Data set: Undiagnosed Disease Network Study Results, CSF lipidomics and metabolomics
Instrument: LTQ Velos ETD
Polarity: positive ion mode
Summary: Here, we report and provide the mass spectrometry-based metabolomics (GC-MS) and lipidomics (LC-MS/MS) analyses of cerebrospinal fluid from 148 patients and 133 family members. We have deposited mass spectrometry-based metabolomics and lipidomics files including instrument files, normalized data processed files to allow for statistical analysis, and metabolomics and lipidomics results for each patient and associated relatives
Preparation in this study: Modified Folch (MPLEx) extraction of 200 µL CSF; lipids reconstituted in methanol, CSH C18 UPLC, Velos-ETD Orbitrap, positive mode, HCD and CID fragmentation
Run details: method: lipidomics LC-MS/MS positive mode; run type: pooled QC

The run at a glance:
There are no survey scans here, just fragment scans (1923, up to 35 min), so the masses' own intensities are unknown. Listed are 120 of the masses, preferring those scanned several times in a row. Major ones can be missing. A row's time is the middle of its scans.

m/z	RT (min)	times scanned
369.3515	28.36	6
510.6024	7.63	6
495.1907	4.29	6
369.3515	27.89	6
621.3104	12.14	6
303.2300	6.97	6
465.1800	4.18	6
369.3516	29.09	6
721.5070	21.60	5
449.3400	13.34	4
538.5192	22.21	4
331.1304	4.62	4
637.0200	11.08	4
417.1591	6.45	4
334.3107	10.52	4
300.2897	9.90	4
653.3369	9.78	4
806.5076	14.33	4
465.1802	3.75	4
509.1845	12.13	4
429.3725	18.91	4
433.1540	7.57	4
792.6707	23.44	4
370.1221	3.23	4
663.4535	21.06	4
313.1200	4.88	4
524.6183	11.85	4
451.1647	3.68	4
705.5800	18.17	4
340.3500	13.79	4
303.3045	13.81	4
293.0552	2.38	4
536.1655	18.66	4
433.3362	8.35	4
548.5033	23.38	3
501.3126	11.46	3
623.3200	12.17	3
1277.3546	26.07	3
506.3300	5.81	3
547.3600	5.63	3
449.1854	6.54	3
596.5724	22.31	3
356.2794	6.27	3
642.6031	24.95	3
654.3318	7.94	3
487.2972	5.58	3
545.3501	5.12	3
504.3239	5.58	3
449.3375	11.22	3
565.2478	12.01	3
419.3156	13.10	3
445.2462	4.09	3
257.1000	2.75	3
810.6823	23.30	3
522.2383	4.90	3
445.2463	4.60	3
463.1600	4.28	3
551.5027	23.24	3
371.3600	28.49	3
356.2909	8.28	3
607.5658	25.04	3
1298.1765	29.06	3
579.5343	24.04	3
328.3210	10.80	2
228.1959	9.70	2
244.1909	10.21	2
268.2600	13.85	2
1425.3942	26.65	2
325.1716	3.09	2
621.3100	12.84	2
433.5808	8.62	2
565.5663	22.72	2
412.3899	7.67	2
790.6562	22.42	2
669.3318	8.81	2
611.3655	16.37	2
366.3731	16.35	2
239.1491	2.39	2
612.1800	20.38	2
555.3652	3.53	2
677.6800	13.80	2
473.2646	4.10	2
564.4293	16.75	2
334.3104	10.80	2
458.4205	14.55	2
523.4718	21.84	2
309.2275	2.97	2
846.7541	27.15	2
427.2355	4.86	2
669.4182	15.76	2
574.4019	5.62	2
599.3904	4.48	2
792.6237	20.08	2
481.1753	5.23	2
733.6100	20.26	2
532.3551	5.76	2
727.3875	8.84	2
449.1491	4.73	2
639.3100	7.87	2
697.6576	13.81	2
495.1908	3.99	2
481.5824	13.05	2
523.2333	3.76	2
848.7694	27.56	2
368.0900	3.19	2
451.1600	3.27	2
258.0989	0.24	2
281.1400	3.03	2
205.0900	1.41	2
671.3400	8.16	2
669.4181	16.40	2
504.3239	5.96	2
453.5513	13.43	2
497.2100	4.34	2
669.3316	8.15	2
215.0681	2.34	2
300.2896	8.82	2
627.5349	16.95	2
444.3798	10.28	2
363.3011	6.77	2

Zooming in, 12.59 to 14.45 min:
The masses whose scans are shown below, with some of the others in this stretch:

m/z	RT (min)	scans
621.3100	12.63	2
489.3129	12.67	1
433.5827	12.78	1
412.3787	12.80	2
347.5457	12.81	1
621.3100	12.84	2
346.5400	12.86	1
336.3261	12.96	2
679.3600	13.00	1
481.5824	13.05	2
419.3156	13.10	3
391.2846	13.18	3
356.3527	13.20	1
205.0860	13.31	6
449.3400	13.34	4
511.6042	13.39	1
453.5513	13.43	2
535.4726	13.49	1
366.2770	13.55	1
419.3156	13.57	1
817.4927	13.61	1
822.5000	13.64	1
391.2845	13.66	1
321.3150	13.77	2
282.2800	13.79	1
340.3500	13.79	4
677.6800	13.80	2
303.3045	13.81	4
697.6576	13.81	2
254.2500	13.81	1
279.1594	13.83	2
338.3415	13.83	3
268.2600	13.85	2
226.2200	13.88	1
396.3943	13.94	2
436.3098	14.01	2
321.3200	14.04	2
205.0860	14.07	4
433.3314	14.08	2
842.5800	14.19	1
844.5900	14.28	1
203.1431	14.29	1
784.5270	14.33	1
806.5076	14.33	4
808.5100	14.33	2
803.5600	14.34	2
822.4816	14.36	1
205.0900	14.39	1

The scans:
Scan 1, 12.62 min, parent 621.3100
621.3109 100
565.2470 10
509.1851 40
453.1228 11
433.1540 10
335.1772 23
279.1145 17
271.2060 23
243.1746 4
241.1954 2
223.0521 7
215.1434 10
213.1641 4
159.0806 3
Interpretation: Likely formula C33H50O7P2 ([M+H]+, ion C33H51O7P2+). Confidence 0.96. Likely class: Benzene and substituted derivatives.
Assigned peaks: m/z 621.3109 C33H51O7P2+ precursor | m/z 565.2470 C29H43O7P2+ | m/z 509.1851 C25H35O7P2+ | m/z 453.1228 C21H27O7P2+ | m/z 433.1540 C19H31O7P2+ | m/z 335.1772 C19H28O3P+ | m/z 279.1145 C15H20O3P+ | m/z 271.2060 C19H27O+ | m/z 243.1746 C17H23O+ | m/z 241.1954 C18H25+ | m/z 223.0521 C11H12O3P+ | m/z 215.1434 C15H19O+ | m/z 213.1641 C16H21+ | m/z 159.0806 C11H11O+

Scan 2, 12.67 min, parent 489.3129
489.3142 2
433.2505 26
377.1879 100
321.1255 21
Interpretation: Likely formula C29H45O4P ([M+H]+, ion C29H46O4P+). Confidence 0.92.
Assigned peaks: m/z 489.3142 C29H46O4P+ precursor | m/z 433.2505 C25H38O4P+ | m/z 377.1879 C21H30O4P+ | m/z 321.1255 C17H22O4P+
Possible structures for C29H45O4P [M+H]+ (probability): bis(2,4-ditert-butylphenyl) methyl phosphate, COP(=O)(Oc1ccc(C(C)(C)C)cc1C(C)(C)C)Oc1ccc(C(C)(C)C)cc1C(C)(C)C (0.37) | none of these (0.63)

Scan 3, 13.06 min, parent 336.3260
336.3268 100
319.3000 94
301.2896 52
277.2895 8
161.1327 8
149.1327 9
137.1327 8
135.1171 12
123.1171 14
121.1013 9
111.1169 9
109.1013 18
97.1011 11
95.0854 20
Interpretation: Composition C22H42NO+; not identified further. Confidence 0.99.
Assigned peaks: m/z 336.3268 C22H42NO+ precursor | m/z 319.3000 C22H39O+ | m/z 301.2896 C22H37+ | m/z 277.2895 C20H37+ | m/z 161.1327 C12H17+ | m/z 149.1327 C11H17+ | m/z 137.1327 C10H17+ | m/z 135.1171 C10H15+ | m/z 123.1171 C9H15+ | m/z 121.1013 C9H13+ | m/z 111.1169 C8H15+ | m/z 109.1013 C8H13+ | m/z 97.1011 C7H13+ | m/z 95.0854 C7H11+

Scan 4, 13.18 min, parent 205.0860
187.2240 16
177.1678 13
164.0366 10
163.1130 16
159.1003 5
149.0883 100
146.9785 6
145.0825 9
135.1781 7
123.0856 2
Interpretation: Best ion formula, uncertain: C12H13O3+. This scan alone may not settle the call. Some main peaks are unassigned, so the spectrum may be mixed.

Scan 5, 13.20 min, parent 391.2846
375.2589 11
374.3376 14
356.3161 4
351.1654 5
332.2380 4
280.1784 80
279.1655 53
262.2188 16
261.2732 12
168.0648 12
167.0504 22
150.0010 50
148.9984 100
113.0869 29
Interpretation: Best ion formula, uncertain: C24H39O4+. This scan alone may not settle the call. Some main peaks are unassigned, so the spectrum may be mixed.

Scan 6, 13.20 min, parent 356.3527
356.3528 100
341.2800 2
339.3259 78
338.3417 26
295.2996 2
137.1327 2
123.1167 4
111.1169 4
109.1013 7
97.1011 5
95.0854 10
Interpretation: Tentative: Arachidoyl Ethanolamide (C22H45NO2, [M+H]+), CCCCCCCCCCCCCCCCCCCC(=O)NCCO, or a close isomer. Branching and double-bond position are not determined by this spectrum. Class: Organic nitrogen compounds > Organonitrogen compounds.
Assigned peaks: m/z 356.3528 C22H46NO2+ precursor | m/z 339.3259 C22H43O2+ | m/z 338.3417 C22H44NO+ | m/z 295.2996 C20H39O+ | m/z 109.1013 C8H13+ | m/z 97.1011 C7H13+ | m/z 95.0854 C7H11+

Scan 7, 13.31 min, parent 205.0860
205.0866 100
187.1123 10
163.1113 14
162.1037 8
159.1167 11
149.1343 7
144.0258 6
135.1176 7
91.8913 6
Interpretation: Best ion formula, uncertain: C12H13O3+. This scan alone may not settle the call.

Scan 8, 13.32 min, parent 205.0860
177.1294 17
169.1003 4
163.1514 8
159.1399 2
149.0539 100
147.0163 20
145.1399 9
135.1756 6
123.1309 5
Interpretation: Composition C12H13O3+; not identified further. This scan alone may not settle the call. Some main peaks are unassigned, so the spectrum may be mixed.

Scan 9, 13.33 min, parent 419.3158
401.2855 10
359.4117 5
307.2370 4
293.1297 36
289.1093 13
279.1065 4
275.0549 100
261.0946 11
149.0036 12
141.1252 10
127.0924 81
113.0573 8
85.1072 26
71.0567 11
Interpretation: Composition C26H43O4+; not identified further. This scan alone may not settle the call. Some main peaks are unassigned, so the spectrum may be mixed.

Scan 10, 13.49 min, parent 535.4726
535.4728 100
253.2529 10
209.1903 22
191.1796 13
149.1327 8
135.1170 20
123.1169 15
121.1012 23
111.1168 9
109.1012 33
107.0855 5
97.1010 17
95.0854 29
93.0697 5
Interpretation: Composition C34H63O4+; not identified further. Confidence 0.95. Likely class: Glycerolipids.
Assigned peaks: m/z 535.4728 C34H63O4+ precursor | m/z 253.2529 C17H33O+ | m/z 209.1903 C14H25O+ | m/z 191.1796 C14H23+ | m/z 149.1327 C11H17+ | m/z 135.1170 C10H15+ | m/z 123.1169 C9H15+ | m/z 121.1012 C9H13+ | m/z 111.1168 C8H15+ | m/z 109.1012 C8H13+ | m/z 107.0855 C8H11+ | m/z 97.1010 C7H13+ | m/z 95.0854 C7H11+ | m/z 93.0697 C7H9+

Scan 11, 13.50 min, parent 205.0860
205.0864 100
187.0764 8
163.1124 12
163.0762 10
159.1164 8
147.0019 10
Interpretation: Likely formula C12H12O3 ([M+H]+, ion C12H13O3+).

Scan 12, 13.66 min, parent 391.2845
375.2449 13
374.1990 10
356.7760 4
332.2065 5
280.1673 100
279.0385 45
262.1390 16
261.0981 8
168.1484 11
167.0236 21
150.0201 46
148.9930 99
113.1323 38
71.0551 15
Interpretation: Best ion formula, uncertain: C24H39O4+. Some main peaks are unassigned, so the spectrum may be mixed.

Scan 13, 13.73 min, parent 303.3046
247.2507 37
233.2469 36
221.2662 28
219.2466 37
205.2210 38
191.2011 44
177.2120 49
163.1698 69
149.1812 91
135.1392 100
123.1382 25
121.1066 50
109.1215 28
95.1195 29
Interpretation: Composition C22H39+; not identified further. This scan alone may not settle the call. Some main peaks are unassigned, so the spectrum may be mixed.

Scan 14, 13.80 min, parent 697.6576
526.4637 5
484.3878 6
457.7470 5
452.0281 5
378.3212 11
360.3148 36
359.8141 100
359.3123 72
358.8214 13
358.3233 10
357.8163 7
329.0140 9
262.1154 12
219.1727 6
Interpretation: Composition C44H86N2NaO2+; not identified further. This ion alone may not settle the call. Some main peaks are unassigned, so the spectrum may be mixed.

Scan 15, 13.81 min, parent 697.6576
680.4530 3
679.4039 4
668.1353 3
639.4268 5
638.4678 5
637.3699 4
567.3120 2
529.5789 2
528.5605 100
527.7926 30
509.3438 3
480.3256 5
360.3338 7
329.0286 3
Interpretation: Lipid FA 22:1 amide (C22H43NO, [2M+Na]+); chains and positions are not fixed. This ion alone may not settle the call. Confidence 0.93.

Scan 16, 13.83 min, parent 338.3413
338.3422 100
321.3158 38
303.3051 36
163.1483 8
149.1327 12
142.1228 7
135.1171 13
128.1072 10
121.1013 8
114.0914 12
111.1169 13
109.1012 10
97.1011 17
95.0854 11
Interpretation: Lipid FA 22:1 amide (C22H43NO, [M+H]+), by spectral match. The chain is known only by its carbons and double bonds. Compound class: fatty acid amide.
Assigned peaks: m/z 338.3422 C22H44NO+ precursor | m/z 321.3158 C22H41O+ | m/z 303.3051 C22H39+ | m/z 163.1483 C12H19+ | m/z 149.1327 C11H17+ | m/z 142.1228 C8H16NO+ | m/z 135.1171 C10H15+ | m/z 128.1072 C7H14NO+ | m/z 121.1013 C9H13+ | m/z 114.0914 C6H12NO+ | m/z 111.1169 C8H15+ | m/z 109.1012 C8H13+ | m/z 97.1011 C7H13+

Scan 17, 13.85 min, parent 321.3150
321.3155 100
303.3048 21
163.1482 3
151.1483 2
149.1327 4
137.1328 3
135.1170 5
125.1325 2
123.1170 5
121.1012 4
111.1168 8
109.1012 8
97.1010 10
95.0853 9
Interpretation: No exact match. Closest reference: Lactobacillic acid, CCCCCCC1CC1CCCCCCCCCC(=O)O ([M+H-H2O]+ 279.2682), shifted by +42.0470 (+C3H6). That gives C22H41O+.
Assigned peaks: m/z 321.3155 C22H41O+ precursor | m/z 303.3048 C22H39+ | m/z 163.1482 C12H19+ | m/z 151.1483 C11H19+ | m/z 149.1327 C11H17+ | m/z 137.1328 C10H17+ | m/z 135.1170 C10H15+ | m/z 125.1325 C9H17+ | m/z 123.1170 C9H15+ | m/z 121.1012 C9H13+ | m/z 111.1168 C8H15+ | m/z 109.1012 C8H13+ | m/z 97.1010 C7H13+ | m/z 95.0853 C7H11+

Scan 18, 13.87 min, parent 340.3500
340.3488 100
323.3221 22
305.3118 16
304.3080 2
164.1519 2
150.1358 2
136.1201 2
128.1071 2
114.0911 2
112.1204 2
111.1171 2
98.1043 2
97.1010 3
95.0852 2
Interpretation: Small ions: 128.1071 C7H14NO+, 111.1171 C8H15+, 97.1010 C7H13+, 95.0852 C7H11+.

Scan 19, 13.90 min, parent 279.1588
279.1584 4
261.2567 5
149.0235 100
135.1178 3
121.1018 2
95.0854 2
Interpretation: Likely Dibutyl phthalate, CCCCOC(=O)c1ccccc1C(=O)OCCCC or a close isomer (C16H22O4, [M+H]+). Confidence 0.71. Likely class: Benzene and substituted derivatives.
Assigned peaks: m/z 279.1584 C16H23O4+ precursor | m/z 149.0235 C8H5O3+

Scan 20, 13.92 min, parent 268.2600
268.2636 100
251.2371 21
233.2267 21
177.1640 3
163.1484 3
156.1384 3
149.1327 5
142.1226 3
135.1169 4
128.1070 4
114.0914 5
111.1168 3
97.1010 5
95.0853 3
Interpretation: Unassigned.

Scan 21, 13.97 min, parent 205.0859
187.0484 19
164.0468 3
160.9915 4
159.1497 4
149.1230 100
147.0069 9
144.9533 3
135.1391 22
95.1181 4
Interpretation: Composition C12H13O3+; not identified further. This scan alone may not settle the call. Some main peaks are unassigned, so the spectrum may be mixed.

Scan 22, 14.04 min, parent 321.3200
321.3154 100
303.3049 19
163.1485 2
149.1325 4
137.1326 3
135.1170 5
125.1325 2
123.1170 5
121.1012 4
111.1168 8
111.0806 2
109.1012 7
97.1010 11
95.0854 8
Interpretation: Small ions: 121.1012 C9H13+, 111.1168 C8H15+, 111.0806 C7H11O+, 109.1012 C8H13+, 97.1010 C7H13+, 95.0854 C7H11+.

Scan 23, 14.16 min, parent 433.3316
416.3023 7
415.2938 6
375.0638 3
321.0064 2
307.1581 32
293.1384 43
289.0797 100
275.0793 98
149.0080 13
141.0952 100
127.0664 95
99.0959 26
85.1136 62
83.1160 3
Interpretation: Best ion formula, uncertain: C27H45O4+. This scan alone may not settle the call. Some main peaks are unassigned, so the spectrum may be mixed.

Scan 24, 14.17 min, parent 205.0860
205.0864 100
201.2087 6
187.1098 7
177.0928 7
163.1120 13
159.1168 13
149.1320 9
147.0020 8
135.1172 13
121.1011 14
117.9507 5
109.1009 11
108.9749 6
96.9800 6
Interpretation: Best ion formula, uncertain: C12H13O3+. This scan alone may not settle the call.

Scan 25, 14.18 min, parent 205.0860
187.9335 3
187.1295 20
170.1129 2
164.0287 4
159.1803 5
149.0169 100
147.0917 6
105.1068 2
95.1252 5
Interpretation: Best ion formula, uncertain: C12H13O3+. This scan alone may not settle the call. Some main peaks are unassigned, so the spectrum may be mixed.

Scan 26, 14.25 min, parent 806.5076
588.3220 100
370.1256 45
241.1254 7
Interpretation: Likely formula C48H69N3O6 ([M+Na]+, ion C48H69N3NaO6+). Confidence 0.75. Likely class: Benzene and substituted derivatives. This scan alone may not settle the call.
Assigned peaks: m/z 370.1256 C18H21NNaO6+

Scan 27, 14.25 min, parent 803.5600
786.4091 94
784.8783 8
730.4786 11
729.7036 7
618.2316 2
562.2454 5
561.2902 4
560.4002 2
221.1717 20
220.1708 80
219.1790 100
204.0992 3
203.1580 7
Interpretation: Best ion formula, uncertain: C48H73N4O6+. The selected precursor is its M+2 isotope peak.

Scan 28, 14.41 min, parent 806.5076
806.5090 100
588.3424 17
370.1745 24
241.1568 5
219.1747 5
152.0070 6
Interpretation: Tentatively CC(C)Cc1cc(Cn2c(=O)n(Cc3cc(CC(C)C)c(O)c(C(C)(C)C)c3)c(=O)n(Cc3cc(CC(C)C)c(O)c(C(C)(C)C)c3)c2=O)cc(C(C)(C)C)c1O or a related isomer (C48H69N3O6, [M+Na]+). Confidence 0.51. Likely class: Benzene and substituted derivatives.
Assigned peaks: m/z 806.5090 C48H69N3NaO6+ precursor | m/z 370.1745 C18H25N3NaO4+ | m/z 241.1568 C15H22NaO+ | m/z 219.1747 C15H23O+ | m/z 152.0070 C3H3N3NaO3+

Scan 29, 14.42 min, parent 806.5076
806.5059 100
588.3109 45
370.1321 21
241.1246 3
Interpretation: Likely formula C48H69N3O6 ([M+Na]+, ion C48H69N3NaO6+). Confidence 0.75. Likely class: Benzene and substituted derivatives. This scan alone may not settle the call.
Assigned peaks: m/z 806.5059 C48H69N3NaO6+ precursor | m/z 588.3109 C37H43NNaO4+

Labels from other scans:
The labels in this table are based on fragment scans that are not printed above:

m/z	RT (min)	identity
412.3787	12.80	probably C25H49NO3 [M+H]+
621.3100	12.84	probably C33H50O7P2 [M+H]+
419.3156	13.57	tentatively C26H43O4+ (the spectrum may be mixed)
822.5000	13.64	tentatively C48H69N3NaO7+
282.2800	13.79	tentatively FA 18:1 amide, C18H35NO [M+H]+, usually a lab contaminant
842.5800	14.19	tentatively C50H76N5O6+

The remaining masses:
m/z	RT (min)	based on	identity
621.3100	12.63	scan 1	probably C33H50O7P2 [M+H]+
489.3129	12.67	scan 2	probably C29H45O4P [M+H]+
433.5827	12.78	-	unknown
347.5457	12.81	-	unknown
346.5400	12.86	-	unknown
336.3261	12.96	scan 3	C22H42NO+
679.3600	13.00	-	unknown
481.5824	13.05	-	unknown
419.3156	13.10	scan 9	probably C26H43O4+ (the spectrum may be mixed)
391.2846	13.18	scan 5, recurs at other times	tentatively C24H39O4+ (the spectrum may be mixed) (perhaps background, or a peak's tail)
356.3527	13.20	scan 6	tentatively Arachidoyl Ethanolamide or an isomer, C22H45NO2 [M+H]+
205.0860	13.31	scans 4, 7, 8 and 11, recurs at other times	probably C12H12O3 [M+H]+ (perhaps background, or a peak's tail)
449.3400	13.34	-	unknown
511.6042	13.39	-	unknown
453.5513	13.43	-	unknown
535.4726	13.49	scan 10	C34H63O4+
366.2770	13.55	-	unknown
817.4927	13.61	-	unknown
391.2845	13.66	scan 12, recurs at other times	tentatively C24H39O4+ (the spectrum may be mixed) (perhaps background, or a peak's tail)
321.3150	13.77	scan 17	C22H41O+
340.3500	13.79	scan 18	unknown
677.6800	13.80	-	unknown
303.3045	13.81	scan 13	probably C22H39+ (the spectrum may be mixed)
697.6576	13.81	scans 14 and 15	likely FA 22:1 amide, C22H43NO [2M+Na]+, usually a lab contaminant
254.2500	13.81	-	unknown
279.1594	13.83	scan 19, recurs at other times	likely Dibutyl phthalate or an isomer, C16H22O4 [M+H]+, usually a lab contaminant (perhaps background, or a peak's tail)
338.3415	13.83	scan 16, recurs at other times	putatively FA 22:1 amide, C22H43NO [M+H]+, usually a lab contaminant (perhaps background, or a peak's tail)
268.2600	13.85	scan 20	unknown
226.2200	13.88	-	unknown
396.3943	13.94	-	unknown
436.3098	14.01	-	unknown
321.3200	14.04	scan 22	unknown
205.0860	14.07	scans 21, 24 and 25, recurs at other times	probably C12H13O3+ (the spectrum may be mixed) (perhaps background, or a peak's tail)
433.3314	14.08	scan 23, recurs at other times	tentatively C27H45O4+ (the spectrum may be mixed) (perhaps background, or a peak's tail)
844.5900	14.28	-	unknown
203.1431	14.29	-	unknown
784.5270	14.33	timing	probably [M+H]+ of the molecule that gives 806.5076 (C48H69N3O6), usually a lab contaminant
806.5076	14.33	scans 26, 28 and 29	tentatively CC(C)Cc1cc(Cn2c(=O)n(Cc3cc(CC(C)C)c(O)c(C(C)(C)C)c3)c(=O)n(Cc3cc(CC(C)C)c(O)c(C(C)(C)C)c3)c2=O)cc(C(C)(C)C)c1O or an isomer, C48H69N3O6 [M+Na]+, usually a lab contaminant
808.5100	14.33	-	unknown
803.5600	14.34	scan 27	perhaps an isotope peak of C48H73N4O6+
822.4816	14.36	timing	probably [M+K]+ of the molecule that gives 806.5076 (C48H69N3O6), usually a lab contaminant
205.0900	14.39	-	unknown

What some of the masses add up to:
- At 14.33 min, 3 masses probably come from one molecule, tentatively CC(C)Cc1cc(Cn2c(=O)n(Cc3cc(CC(C)C)c(O)c(C(C)(C)C)c3)c(=O)n(Cc3cc(CC(C)C)c(O)c(C(C)(C)C)c3)c2=O)cc(C(C)(C)C)c1O or an isomer (C48H69N3O6), usually a lab contaminant: 806.5076 [M+Na]+, 784.5270 [M+H]+ and 822.4816 [M+K]+.